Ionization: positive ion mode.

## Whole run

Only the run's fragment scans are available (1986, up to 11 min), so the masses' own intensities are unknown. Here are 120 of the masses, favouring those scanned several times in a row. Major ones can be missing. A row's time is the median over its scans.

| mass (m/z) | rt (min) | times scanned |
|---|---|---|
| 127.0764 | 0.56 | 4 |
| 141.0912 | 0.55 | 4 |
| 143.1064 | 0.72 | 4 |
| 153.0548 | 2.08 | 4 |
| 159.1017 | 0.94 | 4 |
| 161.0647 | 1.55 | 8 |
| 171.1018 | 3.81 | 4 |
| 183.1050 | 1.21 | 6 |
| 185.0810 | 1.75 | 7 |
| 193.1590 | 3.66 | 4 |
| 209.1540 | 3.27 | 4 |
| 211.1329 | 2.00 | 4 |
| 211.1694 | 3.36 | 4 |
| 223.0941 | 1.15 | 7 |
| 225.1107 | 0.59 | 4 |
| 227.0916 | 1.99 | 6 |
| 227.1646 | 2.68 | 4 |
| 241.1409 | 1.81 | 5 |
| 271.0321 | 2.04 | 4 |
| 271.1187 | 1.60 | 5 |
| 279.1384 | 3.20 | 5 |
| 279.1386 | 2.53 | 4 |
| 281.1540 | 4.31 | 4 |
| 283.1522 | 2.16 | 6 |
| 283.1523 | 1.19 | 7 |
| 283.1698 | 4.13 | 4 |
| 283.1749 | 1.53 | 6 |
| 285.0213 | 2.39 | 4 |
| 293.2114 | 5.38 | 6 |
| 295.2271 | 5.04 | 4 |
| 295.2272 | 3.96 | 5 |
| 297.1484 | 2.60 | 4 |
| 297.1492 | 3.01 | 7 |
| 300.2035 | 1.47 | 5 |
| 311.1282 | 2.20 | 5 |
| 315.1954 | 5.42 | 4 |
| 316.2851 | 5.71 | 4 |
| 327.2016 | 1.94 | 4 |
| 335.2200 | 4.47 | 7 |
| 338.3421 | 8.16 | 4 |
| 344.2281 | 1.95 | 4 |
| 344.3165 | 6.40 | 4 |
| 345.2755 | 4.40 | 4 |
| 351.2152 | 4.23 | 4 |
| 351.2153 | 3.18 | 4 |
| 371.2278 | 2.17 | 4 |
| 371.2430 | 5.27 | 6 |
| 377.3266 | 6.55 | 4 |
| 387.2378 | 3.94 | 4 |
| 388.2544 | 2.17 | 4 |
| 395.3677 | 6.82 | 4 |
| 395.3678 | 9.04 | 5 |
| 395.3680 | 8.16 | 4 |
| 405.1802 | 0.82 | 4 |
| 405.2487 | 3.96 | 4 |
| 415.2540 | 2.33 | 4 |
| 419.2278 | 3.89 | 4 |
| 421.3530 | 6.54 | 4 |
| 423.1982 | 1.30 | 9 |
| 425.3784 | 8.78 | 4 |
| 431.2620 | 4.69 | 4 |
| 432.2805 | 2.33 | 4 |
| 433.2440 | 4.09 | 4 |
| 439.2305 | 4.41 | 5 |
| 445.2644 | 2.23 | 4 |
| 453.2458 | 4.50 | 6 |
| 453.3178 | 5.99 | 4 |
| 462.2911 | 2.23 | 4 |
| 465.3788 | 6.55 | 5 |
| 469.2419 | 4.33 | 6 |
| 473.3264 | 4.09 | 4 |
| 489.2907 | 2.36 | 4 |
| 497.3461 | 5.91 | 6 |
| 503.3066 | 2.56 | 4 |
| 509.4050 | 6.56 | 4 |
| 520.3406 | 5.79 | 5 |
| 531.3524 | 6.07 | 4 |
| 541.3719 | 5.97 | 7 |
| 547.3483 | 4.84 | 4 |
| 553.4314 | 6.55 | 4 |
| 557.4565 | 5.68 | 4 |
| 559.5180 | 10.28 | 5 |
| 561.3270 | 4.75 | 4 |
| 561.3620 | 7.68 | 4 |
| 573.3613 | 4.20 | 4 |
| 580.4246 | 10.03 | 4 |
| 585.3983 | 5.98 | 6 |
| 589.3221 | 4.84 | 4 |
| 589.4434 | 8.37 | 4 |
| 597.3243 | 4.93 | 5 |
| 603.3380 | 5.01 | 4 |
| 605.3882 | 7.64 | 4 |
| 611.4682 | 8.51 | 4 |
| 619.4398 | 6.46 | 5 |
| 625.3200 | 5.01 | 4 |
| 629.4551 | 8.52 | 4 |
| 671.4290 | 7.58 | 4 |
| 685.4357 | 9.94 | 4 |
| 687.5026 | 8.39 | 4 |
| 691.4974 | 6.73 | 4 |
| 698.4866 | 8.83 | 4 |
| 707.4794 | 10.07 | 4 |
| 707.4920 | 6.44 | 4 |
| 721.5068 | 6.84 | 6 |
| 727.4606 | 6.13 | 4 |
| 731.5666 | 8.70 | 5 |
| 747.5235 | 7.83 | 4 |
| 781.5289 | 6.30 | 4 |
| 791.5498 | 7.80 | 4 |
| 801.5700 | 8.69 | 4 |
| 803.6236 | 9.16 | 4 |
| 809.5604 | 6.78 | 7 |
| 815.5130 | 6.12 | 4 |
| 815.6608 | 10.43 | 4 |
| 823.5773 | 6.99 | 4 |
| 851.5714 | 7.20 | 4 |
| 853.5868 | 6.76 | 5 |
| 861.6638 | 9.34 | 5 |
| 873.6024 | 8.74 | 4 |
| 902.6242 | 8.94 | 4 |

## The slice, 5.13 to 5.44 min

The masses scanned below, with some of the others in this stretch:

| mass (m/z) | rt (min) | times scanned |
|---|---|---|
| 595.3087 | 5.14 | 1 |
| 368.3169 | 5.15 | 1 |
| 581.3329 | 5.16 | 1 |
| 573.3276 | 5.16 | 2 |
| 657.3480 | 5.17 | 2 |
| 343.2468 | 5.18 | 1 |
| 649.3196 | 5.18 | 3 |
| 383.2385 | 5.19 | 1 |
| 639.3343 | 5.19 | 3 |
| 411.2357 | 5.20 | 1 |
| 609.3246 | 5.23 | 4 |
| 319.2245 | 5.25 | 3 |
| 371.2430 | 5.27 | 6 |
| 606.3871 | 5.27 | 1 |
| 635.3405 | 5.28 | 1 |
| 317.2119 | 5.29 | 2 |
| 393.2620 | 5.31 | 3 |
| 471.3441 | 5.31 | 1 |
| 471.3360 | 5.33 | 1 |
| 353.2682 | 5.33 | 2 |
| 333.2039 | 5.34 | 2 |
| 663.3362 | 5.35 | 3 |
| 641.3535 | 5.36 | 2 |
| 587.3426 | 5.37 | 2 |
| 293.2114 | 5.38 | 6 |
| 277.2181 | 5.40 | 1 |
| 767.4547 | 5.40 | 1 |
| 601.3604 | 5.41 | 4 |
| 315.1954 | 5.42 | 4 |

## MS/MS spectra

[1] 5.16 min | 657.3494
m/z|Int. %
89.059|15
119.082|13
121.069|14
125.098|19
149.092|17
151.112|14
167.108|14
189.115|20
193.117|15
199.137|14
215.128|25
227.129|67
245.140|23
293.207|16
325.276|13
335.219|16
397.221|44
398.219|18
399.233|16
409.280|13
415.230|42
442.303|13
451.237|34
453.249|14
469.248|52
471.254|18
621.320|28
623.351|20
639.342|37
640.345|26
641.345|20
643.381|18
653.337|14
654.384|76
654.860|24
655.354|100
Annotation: Low-mass fragments fit 149.092 C5H13N2O3+, 89.059 C4H9O2+.

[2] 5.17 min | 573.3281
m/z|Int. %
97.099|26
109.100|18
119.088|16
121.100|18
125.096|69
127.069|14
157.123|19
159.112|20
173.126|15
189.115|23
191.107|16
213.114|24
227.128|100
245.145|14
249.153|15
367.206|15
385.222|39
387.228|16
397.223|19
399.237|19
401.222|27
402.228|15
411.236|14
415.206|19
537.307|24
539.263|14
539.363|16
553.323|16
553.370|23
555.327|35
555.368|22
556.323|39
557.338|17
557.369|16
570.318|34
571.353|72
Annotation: Neutral losses: 2 H2O to 537.307. Low-mass fragments fit 125.096 C8H13O+.

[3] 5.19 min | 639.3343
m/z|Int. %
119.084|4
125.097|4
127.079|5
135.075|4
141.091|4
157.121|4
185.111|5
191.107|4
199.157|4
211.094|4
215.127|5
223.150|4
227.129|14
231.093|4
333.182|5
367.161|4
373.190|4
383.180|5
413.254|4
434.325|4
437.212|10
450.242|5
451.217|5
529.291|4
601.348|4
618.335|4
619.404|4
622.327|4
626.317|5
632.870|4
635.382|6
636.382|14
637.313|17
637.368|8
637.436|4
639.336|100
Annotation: Best ion formula, uncertain: C31H52NaO12+. A better scan would help confirm this.

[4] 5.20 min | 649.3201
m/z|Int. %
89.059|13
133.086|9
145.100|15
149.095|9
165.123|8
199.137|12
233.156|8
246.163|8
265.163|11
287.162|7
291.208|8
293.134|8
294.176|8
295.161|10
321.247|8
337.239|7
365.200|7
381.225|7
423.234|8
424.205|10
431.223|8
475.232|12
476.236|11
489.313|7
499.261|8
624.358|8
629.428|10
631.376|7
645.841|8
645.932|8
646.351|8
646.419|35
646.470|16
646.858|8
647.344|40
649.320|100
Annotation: Low-mass fragments fit 165.123 C6H17N2O3+, 133.086 C6H13O3+, 89.059 C4H9O2+. Often a marker: 133.086 (polyethylene glycol unit), 89.059 (polyethylene glycol unit); isomers are possible.

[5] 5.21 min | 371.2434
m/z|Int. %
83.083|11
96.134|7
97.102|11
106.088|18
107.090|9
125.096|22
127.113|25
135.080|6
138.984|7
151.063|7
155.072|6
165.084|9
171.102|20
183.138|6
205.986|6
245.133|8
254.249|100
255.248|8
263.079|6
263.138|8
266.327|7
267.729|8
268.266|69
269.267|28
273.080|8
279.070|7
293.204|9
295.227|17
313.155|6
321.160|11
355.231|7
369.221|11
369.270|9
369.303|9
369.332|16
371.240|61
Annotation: Low-mass fragments fit 171.102 C9H15O3+, 135.080 C9H11O+, 125.096 C8H13O+.

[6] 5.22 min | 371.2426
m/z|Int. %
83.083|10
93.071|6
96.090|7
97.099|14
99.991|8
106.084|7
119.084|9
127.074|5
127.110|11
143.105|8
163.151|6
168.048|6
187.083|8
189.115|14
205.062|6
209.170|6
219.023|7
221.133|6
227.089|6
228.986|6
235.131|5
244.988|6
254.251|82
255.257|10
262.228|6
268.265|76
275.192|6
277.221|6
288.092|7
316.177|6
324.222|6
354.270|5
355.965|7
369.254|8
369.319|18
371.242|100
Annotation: Best ion formula, uncertain: C20H35O6+. A better scan would help confirm this. Some main peaks are unassigned, so the spectrum may be mixed.

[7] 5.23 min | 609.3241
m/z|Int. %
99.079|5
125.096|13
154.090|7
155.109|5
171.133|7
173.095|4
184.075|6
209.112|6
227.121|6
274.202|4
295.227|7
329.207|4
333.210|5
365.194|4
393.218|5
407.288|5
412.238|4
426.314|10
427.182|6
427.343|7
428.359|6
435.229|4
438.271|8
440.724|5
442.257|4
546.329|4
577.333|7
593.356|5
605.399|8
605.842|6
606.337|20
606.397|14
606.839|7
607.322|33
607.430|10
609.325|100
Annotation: Low-mass fragments fit 125.096 C8H13O+.

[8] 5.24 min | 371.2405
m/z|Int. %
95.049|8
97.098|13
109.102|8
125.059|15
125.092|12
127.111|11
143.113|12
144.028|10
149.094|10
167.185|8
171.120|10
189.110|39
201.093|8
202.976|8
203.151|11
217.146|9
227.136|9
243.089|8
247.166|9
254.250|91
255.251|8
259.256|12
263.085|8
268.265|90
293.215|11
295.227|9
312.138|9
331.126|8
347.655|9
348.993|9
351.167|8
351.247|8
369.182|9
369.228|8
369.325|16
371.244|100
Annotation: Low-mass fragments fit 109.102 C8H13+, 95.049 C6H7O+.

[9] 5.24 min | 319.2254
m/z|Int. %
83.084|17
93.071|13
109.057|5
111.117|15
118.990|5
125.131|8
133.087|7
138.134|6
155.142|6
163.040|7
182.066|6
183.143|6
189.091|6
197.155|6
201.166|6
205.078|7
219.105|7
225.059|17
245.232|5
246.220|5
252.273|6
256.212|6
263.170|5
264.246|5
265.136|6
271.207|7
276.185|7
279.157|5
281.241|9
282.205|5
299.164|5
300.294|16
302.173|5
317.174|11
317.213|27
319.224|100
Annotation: Low-mass fragments fit 125.131 C9H17+, 111.117 C8H15+.

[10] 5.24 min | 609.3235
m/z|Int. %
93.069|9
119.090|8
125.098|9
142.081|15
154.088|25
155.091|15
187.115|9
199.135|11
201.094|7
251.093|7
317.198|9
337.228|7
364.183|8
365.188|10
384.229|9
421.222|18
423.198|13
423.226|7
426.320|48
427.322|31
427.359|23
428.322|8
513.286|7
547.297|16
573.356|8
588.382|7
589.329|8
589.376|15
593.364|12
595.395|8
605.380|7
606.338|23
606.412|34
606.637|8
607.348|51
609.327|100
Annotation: Best ion formula, uncertain: C30H50NaO11+. Another ion of the same compound would help confirm this.

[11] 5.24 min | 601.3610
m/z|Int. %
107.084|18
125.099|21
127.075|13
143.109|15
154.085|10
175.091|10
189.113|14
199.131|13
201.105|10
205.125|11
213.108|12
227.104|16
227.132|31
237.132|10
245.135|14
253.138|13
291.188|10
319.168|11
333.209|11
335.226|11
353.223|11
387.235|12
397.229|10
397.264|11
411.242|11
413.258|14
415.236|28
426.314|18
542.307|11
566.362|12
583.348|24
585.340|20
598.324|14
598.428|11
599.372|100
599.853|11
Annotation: Neutral losses: H2O to 583.348. Low-mass fragments fit 127.075 C7H11O2+.

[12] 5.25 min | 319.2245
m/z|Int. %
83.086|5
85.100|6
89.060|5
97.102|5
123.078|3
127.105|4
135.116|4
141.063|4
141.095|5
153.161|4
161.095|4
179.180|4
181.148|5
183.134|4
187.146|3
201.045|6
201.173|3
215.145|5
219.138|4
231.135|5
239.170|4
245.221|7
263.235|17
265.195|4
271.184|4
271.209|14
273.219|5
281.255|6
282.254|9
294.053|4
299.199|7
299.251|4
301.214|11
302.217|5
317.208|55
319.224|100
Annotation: Best ion formula, uncertain: C18H32NaO3+.

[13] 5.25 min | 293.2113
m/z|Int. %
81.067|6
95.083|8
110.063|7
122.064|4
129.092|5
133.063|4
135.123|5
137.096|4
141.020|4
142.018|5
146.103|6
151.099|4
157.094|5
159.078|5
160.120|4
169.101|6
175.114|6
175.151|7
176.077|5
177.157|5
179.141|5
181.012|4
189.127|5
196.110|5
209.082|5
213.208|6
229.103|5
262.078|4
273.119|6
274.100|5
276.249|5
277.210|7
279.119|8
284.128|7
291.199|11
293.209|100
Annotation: Best ion formula, uncertain: C18H29O3+. A better scan would help confirm this.

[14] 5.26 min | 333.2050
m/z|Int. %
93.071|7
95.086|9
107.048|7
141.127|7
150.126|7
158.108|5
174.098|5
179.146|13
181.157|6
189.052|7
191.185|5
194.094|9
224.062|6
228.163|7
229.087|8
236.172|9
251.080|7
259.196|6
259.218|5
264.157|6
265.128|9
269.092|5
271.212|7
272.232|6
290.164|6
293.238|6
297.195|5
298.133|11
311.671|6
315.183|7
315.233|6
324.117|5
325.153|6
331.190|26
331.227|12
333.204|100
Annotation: Best ion formula, uncertain: C20H29O4+. A better scan would help confirm this.

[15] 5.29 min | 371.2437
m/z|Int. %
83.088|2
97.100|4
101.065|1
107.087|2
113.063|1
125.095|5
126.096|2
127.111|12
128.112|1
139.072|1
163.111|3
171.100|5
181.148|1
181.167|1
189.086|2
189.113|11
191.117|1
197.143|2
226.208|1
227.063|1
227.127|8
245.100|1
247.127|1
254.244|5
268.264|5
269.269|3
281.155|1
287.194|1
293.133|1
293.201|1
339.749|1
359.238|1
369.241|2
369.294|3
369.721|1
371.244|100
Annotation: Best ion formula, uncertain: C20H35O6+. A better scan would help confirm this.
Peak assignments:
- 371.244 = C20H35O6+ (precursor)
- 227.127 = C12H19O4+
- 189.113 = C9H17O4+
- 171.100 = C9H15O3+
- 163.111 = C11H15O+
- 127.111 = C8H15O+
- 125.095 = C8H13O+
- 97.100 = C7H13+

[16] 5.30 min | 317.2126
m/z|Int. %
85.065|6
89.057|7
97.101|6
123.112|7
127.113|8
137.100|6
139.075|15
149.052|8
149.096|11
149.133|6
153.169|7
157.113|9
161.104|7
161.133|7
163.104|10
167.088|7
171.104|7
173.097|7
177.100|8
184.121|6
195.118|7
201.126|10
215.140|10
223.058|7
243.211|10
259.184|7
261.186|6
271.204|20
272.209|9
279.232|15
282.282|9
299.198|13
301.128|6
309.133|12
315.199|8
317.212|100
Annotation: The ion is C20H29O3+. A better scan would help confirm this.

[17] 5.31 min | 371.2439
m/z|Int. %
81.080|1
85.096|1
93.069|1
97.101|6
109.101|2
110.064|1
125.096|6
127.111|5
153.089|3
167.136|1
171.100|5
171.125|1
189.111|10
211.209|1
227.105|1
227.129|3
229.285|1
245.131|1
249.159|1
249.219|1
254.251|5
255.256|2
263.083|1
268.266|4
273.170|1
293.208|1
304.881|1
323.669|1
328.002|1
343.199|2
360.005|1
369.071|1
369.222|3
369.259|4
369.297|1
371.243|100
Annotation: Best ion formula, uncertain: C20H35O6+. A better scan would help confirm this.

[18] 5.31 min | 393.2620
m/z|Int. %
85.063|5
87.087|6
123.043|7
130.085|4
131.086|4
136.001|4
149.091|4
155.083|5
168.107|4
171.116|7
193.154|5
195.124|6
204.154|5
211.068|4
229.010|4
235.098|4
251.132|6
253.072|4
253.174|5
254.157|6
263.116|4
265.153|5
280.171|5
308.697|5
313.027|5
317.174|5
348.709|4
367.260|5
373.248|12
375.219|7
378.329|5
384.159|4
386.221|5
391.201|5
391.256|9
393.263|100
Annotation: Best ion formula, uncertain: C23H37O5+. A better scan would help confirm this.

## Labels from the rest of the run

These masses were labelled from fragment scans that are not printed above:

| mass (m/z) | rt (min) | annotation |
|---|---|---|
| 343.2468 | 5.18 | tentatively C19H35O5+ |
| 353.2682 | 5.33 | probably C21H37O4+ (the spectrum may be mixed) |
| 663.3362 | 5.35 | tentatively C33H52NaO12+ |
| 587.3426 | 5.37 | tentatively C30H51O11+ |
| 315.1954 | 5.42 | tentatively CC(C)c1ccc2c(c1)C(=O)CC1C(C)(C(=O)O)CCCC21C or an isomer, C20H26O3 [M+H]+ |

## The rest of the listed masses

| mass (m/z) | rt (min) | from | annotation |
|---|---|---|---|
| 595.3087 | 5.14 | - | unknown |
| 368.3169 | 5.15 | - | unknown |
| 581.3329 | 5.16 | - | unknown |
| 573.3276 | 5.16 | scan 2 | unknown |
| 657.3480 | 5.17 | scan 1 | unknown |
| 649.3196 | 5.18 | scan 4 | unknown |
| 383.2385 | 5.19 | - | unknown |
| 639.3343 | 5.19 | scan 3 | tentatively C31H52NaO12+ |
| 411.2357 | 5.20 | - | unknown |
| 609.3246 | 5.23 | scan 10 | tentatively C30H50NaO11+ |
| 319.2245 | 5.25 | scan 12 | tentatively C18H32NaO3+ |
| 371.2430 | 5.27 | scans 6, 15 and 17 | tentatively C20H35O6+ (the spectrum may be mixed) |
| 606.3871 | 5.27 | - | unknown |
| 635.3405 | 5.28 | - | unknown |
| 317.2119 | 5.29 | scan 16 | probably C20H29O3+ |
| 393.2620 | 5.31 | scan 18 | tentatively C23H37O5+ |
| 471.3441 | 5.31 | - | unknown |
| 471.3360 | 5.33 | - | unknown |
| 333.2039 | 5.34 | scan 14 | tentatively C20H29O4+ |
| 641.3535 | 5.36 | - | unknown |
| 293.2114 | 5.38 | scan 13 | tentatively C18H29O3+ |
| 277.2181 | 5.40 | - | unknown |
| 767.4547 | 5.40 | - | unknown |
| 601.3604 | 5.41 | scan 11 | unknown |